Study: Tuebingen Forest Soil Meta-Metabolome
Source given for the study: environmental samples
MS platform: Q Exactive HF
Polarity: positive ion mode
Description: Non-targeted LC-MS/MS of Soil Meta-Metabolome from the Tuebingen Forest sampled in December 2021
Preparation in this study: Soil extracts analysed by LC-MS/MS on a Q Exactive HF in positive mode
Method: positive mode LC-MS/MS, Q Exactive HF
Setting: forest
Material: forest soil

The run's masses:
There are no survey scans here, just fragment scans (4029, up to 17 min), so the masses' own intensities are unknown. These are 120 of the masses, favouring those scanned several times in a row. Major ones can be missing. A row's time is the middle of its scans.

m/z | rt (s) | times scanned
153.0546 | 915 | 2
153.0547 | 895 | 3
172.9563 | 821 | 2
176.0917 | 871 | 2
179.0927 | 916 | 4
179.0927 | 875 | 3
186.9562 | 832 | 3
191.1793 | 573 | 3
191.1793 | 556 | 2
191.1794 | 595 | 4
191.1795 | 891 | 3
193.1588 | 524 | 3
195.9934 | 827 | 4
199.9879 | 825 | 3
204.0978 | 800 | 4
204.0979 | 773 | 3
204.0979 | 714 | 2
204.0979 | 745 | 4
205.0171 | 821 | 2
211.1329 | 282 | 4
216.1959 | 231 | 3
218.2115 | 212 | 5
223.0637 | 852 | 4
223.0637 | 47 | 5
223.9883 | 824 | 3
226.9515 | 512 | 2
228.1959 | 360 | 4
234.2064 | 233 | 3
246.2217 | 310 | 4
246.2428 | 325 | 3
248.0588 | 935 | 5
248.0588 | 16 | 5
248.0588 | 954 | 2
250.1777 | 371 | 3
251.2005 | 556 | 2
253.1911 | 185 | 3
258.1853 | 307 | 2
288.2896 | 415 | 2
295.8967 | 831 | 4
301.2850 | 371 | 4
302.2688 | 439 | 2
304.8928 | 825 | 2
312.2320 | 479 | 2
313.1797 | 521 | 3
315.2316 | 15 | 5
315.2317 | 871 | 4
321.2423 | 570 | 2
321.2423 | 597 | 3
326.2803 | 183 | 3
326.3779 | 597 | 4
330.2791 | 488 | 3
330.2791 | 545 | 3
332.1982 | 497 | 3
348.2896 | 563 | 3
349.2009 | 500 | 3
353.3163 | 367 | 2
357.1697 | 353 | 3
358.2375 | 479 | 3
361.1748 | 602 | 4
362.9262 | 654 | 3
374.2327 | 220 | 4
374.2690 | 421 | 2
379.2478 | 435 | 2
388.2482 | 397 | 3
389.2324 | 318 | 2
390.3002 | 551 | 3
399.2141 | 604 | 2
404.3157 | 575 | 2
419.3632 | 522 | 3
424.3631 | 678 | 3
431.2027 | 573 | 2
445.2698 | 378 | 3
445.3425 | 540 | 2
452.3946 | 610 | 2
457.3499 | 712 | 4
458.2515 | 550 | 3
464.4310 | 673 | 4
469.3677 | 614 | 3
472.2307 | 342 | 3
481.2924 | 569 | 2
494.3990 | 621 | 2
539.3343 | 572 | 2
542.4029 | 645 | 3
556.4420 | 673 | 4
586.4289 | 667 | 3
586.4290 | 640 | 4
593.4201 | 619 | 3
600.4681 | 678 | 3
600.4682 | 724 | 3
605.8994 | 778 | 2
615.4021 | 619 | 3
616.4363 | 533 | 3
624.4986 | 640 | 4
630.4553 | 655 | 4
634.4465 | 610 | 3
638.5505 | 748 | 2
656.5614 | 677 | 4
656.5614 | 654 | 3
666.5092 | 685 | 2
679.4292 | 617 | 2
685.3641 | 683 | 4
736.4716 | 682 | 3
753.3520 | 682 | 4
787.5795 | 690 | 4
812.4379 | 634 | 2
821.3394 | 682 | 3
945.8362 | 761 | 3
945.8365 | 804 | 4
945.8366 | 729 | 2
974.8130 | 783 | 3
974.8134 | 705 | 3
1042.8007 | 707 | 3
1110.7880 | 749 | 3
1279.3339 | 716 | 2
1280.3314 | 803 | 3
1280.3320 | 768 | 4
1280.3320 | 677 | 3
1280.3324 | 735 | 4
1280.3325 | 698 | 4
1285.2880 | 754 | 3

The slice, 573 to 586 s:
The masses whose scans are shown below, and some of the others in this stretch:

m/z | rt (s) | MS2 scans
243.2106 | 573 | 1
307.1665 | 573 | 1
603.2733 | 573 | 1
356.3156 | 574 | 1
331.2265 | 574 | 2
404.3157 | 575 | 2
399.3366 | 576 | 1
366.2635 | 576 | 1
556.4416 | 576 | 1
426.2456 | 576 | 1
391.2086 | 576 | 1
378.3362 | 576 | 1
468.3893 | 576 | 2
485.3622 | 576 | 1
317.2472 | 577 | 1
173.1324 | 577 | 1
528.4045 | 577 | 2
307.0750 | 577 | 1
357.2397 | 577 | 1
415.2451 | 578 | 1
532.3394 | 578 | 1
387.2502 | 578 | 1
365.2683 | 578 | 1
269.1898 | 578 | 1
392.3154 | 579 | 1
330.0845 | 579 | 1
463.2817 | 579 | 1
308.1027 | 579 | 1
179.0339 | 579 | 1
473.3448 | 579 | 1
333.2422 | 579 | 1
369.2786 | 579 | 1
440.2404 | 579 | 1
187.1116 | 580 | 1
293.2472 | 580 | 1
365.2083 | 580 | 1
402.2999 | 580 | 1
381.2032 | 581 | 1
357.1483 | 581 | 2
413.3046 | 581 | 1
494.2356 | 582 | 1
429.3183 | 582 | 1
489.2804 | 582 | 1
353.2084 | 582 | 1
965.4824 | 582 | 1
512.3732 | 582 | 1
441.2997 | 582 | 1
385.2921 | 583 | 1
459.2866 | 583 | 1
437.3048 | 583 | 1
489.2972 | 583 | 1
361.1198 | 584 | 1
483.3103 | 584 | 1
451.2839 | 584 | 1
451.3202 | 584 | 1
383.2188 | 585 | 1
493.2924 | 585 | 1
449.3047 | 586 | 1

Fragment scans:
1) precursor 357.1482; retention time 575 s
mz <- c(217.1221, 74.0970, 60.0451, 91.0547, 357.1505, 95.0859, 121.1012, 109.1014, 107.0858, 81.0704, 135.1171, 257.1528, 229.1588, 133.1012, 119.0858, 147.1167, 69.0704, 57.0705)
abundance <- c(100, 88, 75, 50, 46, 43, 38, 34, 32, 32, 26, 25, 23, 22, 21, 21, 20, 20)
Small ions: 147.1167 C11H15+, 135.1171 C10H15+, 119.0858 C9H11+, 109.1014 C8H13+, 107.0858 C8H11+, 95.0859 C7H11+, 91.0547 C7H7+, 81.0704 C6H9+, 74.0970 C4H12N+, 69.0704 C5H9+. Commonly read as 91.0547 (benzyl or tropylium), though other structures fit. No confident formula. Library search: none.

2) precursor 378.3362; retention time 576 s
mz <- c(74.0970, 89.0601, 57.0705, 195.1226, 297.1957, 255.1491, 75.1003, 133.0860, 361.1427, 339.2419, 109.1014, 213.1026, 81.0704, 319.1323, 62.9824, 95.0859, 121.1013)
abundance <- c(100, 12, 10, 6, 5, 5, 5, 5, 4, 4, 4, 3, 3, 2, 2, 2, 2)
Ion formula C24H44NO2+; adduct and structure open. Confidence 1.00.
Assigned peaks:
57.0705: C4H9+

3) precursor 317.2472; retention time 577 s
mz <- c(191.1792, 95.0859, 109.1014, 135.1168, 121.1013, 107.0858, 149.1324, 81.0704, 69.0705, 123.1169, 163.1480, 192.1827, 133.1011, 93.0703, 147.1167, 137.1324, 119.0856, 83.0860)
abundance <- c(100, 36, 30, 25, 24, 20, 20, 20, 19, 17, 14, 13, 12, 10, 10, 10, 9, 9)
Ion formula C21H33O2+; adduct and structure open. Confidence 0.98.
Assigned peaks:
191.1792: C14H23+
163.1480: C12H19+
149.1324: C11H17+
147.1167: C11H15+
137.1324: C10H17+
135.1168: C10H15+
123.1169: C9H15+
119.0856: C9H11+
109.1014: C8H13+
107.0858: C8H11+
95.0859: C7H11+
93.0703: C7H9+
83.0860: C6H11+
81.0704: C6H9+
69.0705: C5H9+

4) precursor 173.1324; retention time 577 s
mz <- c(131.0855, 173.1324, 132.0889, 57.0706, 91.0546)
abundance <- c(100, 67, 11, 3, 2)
Ion formula probably C13H17+. Confidence 0.85.
Assigned peaks:
173.1324: precursor
131.0855: C10H11+ loss of C3H6

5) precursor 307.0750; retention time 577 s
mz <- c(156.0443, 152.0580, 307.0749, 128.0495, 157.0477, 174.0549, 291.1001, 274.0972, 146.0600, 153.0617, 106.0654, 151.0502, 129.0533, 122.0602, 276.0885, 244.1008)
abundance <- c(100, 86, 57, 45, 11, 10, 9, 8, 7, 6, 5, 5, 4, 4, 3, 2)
Small ions: 146.0600 C9H8NO+, 128.0495 C9H6N+, 106.0654 C7H8N+. No confident formula. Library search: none.

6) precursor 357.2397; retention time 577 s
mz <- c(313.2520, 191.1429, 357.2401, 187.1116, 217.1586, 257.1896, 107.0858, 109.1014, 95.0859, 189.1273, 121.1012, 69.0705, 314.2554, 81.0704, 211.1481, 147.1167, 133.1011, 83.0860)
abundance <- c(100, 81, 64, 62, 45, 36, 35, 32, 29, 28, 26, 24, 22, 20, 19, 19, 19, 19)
Ion formula C21H34NaO3+; adduct and structure open. Another ion of the same compound would help confirm this. Confidence 0.91.
Assigned peaks:
357.2401: precursor
257.1896: C18H25O+
217.1586: C15H21O+
191.1429: C13H19O+
189.1273: C13H17O+
187.1116: C13H15O+
147.1167: C11H15+
109.1014: C8H13+
107.0858: C8H11+
95.0859: C7H11+
83.0860: C6H11+
81.0704: C6H9+
69.0705: C5H9+

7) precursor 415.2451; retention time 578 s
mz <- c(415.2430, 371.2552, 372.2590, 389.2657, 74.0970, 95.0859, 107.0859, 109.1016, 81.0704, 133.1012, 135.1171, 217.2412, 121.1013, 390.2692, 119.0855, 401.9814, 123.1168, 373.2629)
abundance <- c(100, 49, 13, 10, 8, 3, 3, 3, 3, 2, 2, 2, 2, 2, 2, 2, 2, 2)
Neutral losses: CO2 to 371.2552. Small ions: 109.1016 C8H13+, 107.0859 C8H11+, 95.0859 C7H11+, 81.0704 C6H9+, 74.0970 C4H12N+. No confident formula. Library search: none.

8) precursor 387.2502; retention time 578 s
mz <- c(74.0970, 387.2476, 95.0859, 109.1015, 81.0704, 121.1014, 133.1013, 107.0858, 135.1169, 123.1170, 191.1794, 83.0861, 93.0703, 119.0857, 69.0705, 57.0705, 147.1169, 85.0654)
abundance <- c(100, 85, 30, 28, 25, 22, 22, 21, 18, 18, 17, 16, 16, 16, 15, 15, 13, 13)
Small ions: 147.1169 C11H15+, 135.1169 C10H15+, 123.1170 C9H15+, 119.0857 C9H11+, 109.1015 C8H13+, 107.0858 C8H11+, 95.0859 C7H11+, 93.0703 C7H9+, 85.0654 C5H9O+, 83.0861 C6H11+, 81.0704 C6H9+, 74.0970 C4H12N+, 69.0705 C5H9+. No confident formula. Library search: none.

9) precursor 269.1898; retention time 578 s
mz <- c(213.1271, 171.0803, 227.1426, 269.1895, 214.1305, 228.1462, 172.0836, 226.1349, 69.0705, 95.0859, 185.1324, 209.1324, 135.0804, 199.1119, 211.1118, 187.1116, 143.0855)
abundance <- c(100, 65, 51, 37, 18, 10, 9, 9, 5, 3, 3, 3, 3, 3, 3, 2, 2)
Ion formula C19H25O+; adduct and structure open. Confidence 1.00.
Assigned peaks:
269.1895: precursor
227.1426: C16H19O+ loss of C3H6
213.1271: C15H17O+ loss of C4H8
171.0803: C12H11O+ loss of C7H14
69.0705: C5H9+

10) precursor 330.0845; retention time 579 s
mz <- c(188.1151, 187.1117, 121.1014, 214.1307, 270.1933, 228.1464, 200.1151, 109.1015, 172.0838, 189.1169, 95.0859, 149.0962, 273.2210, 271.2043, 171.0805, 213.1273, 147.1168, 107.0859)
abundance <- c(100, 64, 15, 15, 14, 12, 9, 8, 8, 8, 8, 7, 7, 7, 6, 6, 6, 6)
Ion formula C17H13N3NaO3+; adduct and structure open. Another ion of the same compound would help confirm this. Some main peaks are unassigned, so the spectrum may be mixed.

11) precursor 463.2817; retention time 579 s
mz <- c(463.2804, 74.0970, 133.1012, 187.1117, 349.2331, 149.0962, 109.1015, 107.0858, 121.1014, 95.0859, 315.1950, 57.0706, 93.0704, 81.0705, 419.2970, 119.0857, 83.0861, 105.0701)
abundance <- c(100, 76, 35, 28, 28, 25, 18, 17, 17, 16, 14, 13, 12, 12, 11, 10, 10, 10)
Ion formula probably C28H40NaO4+. Another ion of the same compound would help confirm this. Confidence 0.75.
Assigned peaks:
463.2804: precursor
187.1117: C13H15O+
149.0962: C10H13O+
119.0857: C9H11+
109.1015: C8H13+
107.0858: C8H11+
105.0701: C8H9+
95.0859: C7H11+
93.0704: C7H9+
83.0861: C6H11+
81.0705: C6H9+
57.0706: C4H9+

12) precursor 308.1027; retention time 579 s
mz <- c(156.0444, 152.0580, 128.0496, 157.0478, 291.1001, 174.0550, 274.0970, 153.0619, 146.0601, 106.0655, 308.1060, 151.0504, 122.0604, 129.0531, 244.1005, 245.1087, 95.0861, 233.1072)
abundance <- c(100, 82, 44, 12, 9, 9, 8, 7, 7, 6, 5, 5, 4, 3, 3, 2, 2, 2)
Likely Toluidine red, Cc1ccc(N=Nc2c(O)ccc3ccccc23)c([N+](=O)[O-])c1 (C17H13N3O3, [M+H]+). Confidence 0.72.
Chance of each structure for C17H13N3O3 [M+H]+:
Toluidine red, Cc1ccc(N=Nc2c(O)ccc3ccccc23)c([N+](=O)[O-])c1 (0.72)
1-[(2-methyl-4-nitrophenyl)diazenyl]naphthalen-2-ol, Cc1cc([N+](=O)[O-])ccc1N=Nc1c(O)ccc2ccccc12 (0.04)
1-[(3-methyl-4-nitrophenyl)diazenyl]naphthalen-2-ol, Cc1cc(N=Nc2c(O)ccc3ccccc23)ccc1[N+](=O)[O-] (0.04)
1-[(4-methyl-3-nitrophenyl)diazenyl]naphthalen-2-ol, Cc1ccc(N=Nc2c(O)ccc3ccccc23)cc1[N+](=O)[O-] (0.03)
not listed (0.17)
Assigned peaks:
308.1060: precursor
174.0550: C10H8NO2+
156.0444: C10H6NO+
152.0580: C7H8N2O2+•
151.0504: C7H7N2O2+
146.0601: C9H8NO+
128.0496: C9H6N+
106.0655: C7H8N+

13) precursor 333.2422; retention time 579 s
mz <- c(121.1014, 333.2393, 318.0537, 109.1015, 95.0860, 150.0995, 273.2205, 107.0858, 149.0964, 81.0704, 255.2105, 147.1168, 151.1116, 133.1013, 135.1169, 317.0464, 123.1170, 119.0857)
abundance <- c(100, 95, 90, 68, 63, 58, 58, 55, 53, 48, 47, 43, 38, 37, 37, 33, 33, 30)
C21H33O3+; most likely C21H32O3 as [M+H]+. No structure assigned. Confidence 0.92.
Chance of each structure for C21H32O3 [M+H]+:
COC(=O)C1(C)CCCC2(C)C3CCC4CC3(C=C4CO)CCC12 (0.05)
C=CC1(C)CC23CCC4C(C)(C(=O)OC)CCCC4(C)C2CC1O3 (0.05)
COC(=O)C1(C)CCCC2(C)C3C=CC4CC3(CCC12)CC4(C)O (0.04)
not listed (0.86)
Assigned peaks:
333.2393: precursor
255.2105: C19H27+ loss of C2H6O3
151.1116: C10H15O+
149.0964: C10H13O+
147.1168: C11H15+
135.1169: C10H15+
123.1170: C9H15+
119.0857: C9H11+
109.1015: C8H13+
107.0858: C8H11+
95.0860: C7H11+
81.0704: C6H9+

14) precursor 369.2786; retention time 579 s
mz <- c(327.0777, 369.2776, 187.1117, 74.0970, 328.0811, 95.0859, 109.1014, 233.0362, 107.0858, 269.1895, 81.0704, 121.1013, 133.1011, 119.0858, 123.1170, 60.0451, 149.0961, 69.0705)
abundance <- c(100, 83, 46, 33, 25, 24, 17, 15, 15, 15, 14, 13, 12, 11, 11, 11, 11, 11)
Ion formula probably C25H37O2+. Confidence 0.87.
Chance of each structure for C25H36O2 [M+H]+:
Variecolin, C=C(C)C1CCC2(C)CCC3(C)CC4C(C)CC(=O)C4C(C=O)=CCC3C12 (0.19)
not listed (0.81)
Assigned peaks:
369.2776: precursor
187.1117: C13H15O+
149.0961: C10H13O+
123.1170: C9H15+
119.0858: C9H11+
109.1014: C8H13+
107.0858: C8H11+
95.0859: C7H11+
81.0704: C6H9+
69.0705: C5H9+

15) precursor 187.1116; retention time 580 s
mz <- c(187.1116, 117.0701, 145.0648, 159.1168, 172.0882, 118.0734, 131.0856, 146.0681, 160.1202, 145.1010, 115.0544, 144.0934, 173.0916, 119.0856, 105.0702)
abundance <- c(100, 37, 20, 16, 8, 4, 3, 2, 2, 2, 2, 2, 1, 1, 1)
Ion formula C13H15O+; adduct and structure open. Confidence 1.00.
Assigned peaks:
187.1116: precursor
172.0882: C12H12O+•
159.1168: C12H15+ loss of CO
145.1010: C11H13+ loss of C2H2O
145.0648: C10H9O+ loss of C3H6
131.0856: C10H11+ loss of C3H4O
117.0701: C9H9+ loss of C4H6O
115.0544: C9H7+ loss of C4H8O

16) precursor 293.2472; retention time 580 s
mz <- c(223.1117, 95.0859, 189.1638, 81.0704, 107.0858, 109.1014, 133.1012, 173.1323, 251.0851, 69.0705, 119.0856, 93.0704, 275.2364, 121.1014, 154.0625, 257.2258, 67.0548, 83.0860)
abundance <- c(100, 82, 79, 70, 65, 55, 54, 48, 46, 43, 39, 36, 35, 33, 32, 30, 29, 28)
C19H33O2+; most likely C19H32O2 as [M+H]+. No structure assigned. Confidence 0.97.
Chance of each structure for C19H32O2 [M+H]+:
Androstane-3,17-diol, CC12CCC3C(CCC4CC(O)CCC43C)C1CCC2O (0.12)
not listed (0.88)
Assigned peaks:
189.1638: C14H21+
119.0856: C9H11+
109.1014: C8H13+
107.0858: C8H11+
95.0859: C7H11+
93.0704: C7H9+
83.0860: C6H11+
81.0704: C6H9+
69.0705: C5H9+
67.0548: C5H7+

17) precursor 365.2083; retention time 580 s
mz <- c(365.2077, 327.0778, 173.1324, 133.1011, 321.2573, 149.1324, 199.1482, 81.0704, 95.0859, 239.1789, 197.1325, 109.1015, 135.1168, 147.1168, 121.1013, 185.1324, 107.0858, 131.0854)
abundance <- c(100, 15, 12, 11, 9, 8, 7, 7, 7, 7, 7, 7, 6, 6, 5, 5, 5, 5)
C22H30NaO3+; most likely C22H30O3 as [M+Na]+. No structure assigned. Another ion of the same compound would help confirm this. Confidence 0.74.
Assigned peaks:
365.2077: precursor
199.1482: C15H19+
197.1325: C15H17+
185.1324: C14H17+
173.1324: C13H17+
149.1324: C11H17+
147.1168: C11H15+
135.1168: C10H15+
131.0854: C10H11+
109.1015: C8H13+
107.0858: C8H11+
95.0859: C7H11+
81.0704: C6H9+

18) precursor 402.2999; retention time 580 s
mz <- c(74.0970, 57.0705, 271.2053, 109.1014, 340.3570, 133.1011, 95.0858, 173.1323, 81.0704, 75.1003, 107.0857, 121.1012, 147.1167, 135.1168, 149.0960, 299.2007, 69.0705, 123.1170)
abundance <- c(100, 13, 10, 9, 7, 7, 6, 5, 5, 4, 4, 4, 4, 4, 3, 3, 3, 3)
Ion formula C25H40NO3+; adduct and structure open. Confidence 1.00.
Assigned peaks:
271.2053: C19H27O+
173.1323: C13H17+
109.1014: C8H13+
107.0857: C8H11+
95.0858: C7H11+
81.0704: C6H9+
57.0705: C4H9+

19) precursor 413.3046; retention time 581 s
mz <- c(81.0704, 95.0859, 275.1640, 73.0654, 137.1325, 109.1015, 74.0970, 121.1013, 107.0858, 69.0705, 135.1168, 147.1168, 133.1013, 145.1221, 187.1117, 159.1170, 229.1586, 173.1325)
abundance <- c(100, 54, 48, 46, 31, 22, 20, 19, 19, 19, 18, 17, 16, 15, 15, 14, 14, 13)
Ion formula C27H41O3+; adduct and structure open. Confidence 1.00.
Assigned peaks:
275.1640: C17H23O3+
229.1586: C16H21O+
187.1117: C13H15O+
173.1325: C13H17+
159.1170: C12H15+
147.1168: C11H15+
145.1221: C8H17O2+
137.1325: C10H17+
135.1168: C10H15+
109.1015: C8H13+
107.0858: C8H11+
95.0859: C7H11+
81.0704: C6H9+
73.0654: C4H9O+
69.0705: C5H9+

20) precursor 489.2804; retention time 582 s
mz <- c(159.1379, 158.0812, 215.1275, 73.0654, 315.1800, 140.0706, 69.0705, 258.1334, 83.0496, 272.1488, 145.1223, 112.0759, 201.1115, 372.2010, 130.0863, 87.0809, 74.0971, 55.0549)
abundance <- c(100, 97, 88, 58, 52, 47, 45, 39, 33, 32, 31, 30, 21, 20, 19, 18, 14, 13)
C23H41N2O9+; most likely C23H37NO9 as [M+NH4]+. No structure assigned. Confidence 0.99.
Assigned peaks:
315.1800: C16H27O6+
258.1334: C12H20NO5+
215.1275: C11H19O4+
159.1379: C9H19O2+
158.0812: C7H12NO3+
145.1223: C8H17O2+
140.0706: C7H10NO2+
130.0863: C6H12NO2+
112.0759: C6H10NO+
87.0809: C5H11O+
83.0496: C5H7O+
74.0971: C4H12N+
73.0654: C4H9O+
69.0705: C5H9+
55.0549: C4H7+

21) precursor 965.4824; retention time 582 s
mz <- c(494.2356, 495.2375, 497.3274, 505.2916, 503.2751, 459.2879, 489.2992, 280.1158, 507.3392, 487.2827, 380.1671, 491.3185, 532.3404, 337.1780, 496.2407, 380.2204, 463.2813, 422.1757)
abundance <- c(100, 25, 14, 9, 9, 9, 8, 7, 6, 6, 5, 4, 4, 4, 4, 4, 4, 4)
Elutes with scan 20, and the two masses fit one molecule, C23H37NO9, as [M+NH4]+ there and [2M+Na]+ here. That would make the ion C46H74N2NaO18+.
Assigned peaks:
532.3404: C32H47NNaO4+
507.3392: C35H43N2O+
497.3274: C31H45O5+
489.2992: C30H42NaO4+
459.2879: C29H40NaO3+
337.1780: C20H26NaO3+
280.1158: C12H19NNaO5+

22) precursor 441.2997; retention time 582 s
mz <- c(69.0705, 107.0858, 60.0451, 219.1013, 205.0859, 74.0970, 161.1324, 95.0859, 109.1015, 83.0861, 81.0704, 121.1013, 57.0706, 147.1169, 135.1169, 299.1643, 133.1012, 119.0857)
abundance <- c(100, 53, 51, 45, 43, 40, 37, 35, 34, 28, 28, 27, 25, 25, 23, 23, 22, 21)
Ion formula probably C28H41O4+. Confidence 0.78.
Assigned peaks:
299.1643: C19H23O3+
219.1013: C13H15O3+
205.0859: C12H13O3+
161.1324: C12H17+
147.1169: C11H15+
135.1169: C10H15+
119.0857: C9H11+
109.1015: C8H13+
107.0858: C8H11+
95.0859: C7H11+
83.0861: C6H11+
81.0704: C6H9+
69.0705: C5H9+
57.0706: C4H9+

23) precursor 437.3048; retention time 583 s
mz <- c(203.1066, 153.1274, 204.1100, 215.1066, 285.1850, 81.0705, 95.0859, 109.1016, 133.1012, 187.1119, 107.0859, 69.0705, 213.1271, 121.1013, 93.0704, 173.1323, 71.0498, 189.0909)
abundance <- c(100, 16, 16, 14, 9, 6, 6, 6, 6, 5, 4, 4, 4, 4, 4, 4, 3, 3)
Ion formula probably C29H41O3+. Confidence 0.89.
Assigned peaks:
285.1850: C19H25O2+
215.1066: C14H15O2+
213.1271: C15H17O+
203.1066: C13H15O2+
187.1119: C13H15O+
153.1274: C10H17O+
109.1016: C8H13+
107.0859: C8H11+
95.0859: C7H11+
81.0705: C6H9+
69.0705: C5H9+

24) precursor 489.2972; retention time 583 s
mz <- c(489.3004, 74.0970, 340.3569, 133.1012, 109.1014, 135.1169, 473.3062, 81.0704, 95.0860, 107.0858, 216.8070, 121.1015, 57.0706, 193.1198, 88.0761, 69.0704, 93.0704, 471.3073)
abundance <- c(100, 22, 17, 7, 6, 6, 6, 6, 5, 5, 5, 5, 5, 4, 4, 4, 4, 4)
Ion formula C30H42NaO4+; adduct and structure open. Another ion of the same compound would help confirm this. Confidence 0.97.
Assigned peaks:
489.3004: precursor
193.1198: C10H18NaO2+
135.1169: C10H15+
109.1014: C8H13+
107.0858: C8H11+
95.0860: C7H11+
93.0704: C7H9+
81.0704: C6H9+
69.0704: C5H9+
57.0706: C4H9+

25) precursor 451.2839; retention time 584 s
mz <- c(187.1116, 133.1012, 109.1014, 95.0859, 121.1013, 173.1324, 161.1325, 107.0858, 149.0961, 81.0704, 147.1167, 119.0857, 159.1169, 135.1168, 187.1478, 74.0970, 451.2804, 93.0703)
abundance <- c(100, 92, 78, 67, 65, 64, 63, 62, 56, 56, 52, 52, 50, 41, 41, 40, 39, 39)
Ion formula probably C29H39O4+. Confidence 0.82.
Assigned peaks:
451.2804: precursor
187.1478: C14H19+
187.1116: C13H15O+
173.1324: C13H17+
161.1325: C12H17+
159.1169: C12H15+
149.0961: C10H13O+
147.1167: C11H15+
135.1168: C10H15+
119.0857: C9H11+
109.1014: C8H13+
107.0858: C8H11+
95.0859: C7H11+
93.0703: C7H9+
81.0704: C6H9+

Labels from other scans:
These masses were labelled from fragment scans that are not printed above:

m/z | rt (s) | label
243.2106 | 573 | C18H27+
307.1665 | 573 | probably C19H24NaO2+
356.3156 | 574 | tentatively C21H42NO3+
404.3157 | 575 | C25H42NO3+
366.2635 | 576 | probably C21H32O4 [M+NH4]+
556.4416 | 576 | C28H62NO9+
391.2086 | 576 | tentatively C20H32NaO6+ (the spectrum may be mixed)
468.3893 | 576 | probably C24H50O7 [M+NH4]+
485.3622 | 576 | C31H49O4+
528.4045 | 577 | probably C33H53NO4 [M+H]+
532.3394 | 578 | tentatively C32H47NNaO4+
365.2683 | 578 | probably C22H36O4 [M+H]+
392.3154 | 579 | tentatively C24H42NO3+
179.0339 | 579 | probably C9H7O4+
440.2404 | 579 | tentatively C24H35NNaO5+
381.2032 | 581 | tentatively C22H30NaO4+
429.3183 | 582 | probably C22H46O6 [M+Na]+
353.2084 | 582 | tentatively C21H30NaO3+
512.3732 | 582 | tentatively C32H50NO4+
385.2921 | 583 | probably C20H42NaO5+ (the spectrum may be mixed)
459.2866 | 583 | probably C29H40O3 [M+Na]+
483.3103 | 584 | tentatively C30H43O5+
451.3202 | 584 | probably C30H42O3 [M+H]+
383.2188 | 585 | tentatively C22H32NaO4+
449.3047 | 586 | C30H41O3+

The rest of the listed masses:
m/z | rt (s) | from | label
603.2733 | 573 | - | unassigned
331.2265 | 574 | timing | probably [M+H-H2O]+ of the molecule that gives 366.2635 (C21H32O4)
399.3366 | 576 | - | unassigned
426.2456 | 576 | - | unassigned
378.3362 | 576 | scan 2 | C24H44NO2+
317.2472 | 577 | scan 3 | C21H33O2+
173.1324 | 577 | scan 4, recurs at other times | tentatively C13H17+ (perhaps background, or a peak's tail)
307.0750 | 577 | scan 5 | unassigned
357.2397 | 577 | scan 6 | probably C21H34NaO3+
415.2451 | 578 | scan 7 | unassigned
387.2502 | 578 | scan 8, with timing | probably [M+Na]+ of the molecule that gives 365.2683 (C22H36O4)
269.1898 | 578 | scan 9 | C19H25O+
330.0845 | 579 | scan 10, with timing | probably [M+Na]+ of the molecule that gives 308.1027 (likely Toluidine red)
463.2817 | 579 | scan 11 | tentatively C28H40NaO4+
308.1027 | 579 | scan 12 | likely Toluidine red, C17H13N3O3 [M+H]+
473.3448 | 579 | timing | probably [M+Na]+ of the molecule that gives 468.3893 (C24H50O7)
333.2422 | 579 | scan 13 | probably C21H32O3 [M+H]+
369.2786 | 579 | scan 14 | tentatively C25H37O2+
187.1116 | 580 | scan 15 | C13H15O+
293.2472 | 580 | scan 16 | probably C19H32O2 [M+H]+
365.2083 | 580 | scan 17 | probably C22H30O3 [M+Na]+
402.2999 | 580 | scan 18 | C25H40NO3+
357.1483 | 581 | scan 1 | unassigned
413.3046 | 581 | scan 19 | C27H41O3+
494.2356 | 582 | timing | probably [M+Na]+ of the molecule that gives 489.2804 (C23H37NO9)
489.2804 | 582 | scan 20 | probably C23H37NO9 [M+NH4]+
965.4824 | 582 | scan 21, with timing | probably [2M+Na]+ of the molecule that gives 489.2804 (C23H37NO9)
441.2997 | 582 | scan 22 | tentatively C28H41O4+
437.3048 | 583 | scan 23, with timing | probably [M+H]+ of the molecule that gives 459.2866 (C29H40O3)
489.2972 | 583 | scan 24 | probably C30H42NaO4+
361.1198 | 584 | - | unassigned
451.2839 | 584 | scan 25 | tentatively C29H39O4+
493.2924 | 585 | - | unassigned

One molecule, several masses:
- At 576 s, 2 masses probably come from one molecule, C21H32O4: 366.2635 [M+NH4]+ and 331.2265 [M+H-H2O]+.
- At 576 s, 2 masses probably come from one molecule, C24H50O7: 468.3893 [M+NH4]+ and 473.3448 [M+Na]+.
- At 578 s, 2 masses probably come from one molecule, C22H36O4: 365.2683 [M+H]+ and 387.2502 [M+Na]+.
- At 579 s, 2 masses probably come from one molecule, likely Toluidine red (C17H13N3O3): 308.1027 [M+H]+ and 330.0845 [M+Na]+.
- At 582 s, 3 masses probably come from one molecule, C23H37NO9: 489.2804 [M+NH4]+, 494.2356 [M+Na]+ and 965.4824 [2M+Na]+.
- At 583 s, 2 masses probably come from one molecule, C29H40O3: 459.2866 [M+Na]+ and 437.3048 [M+H]+.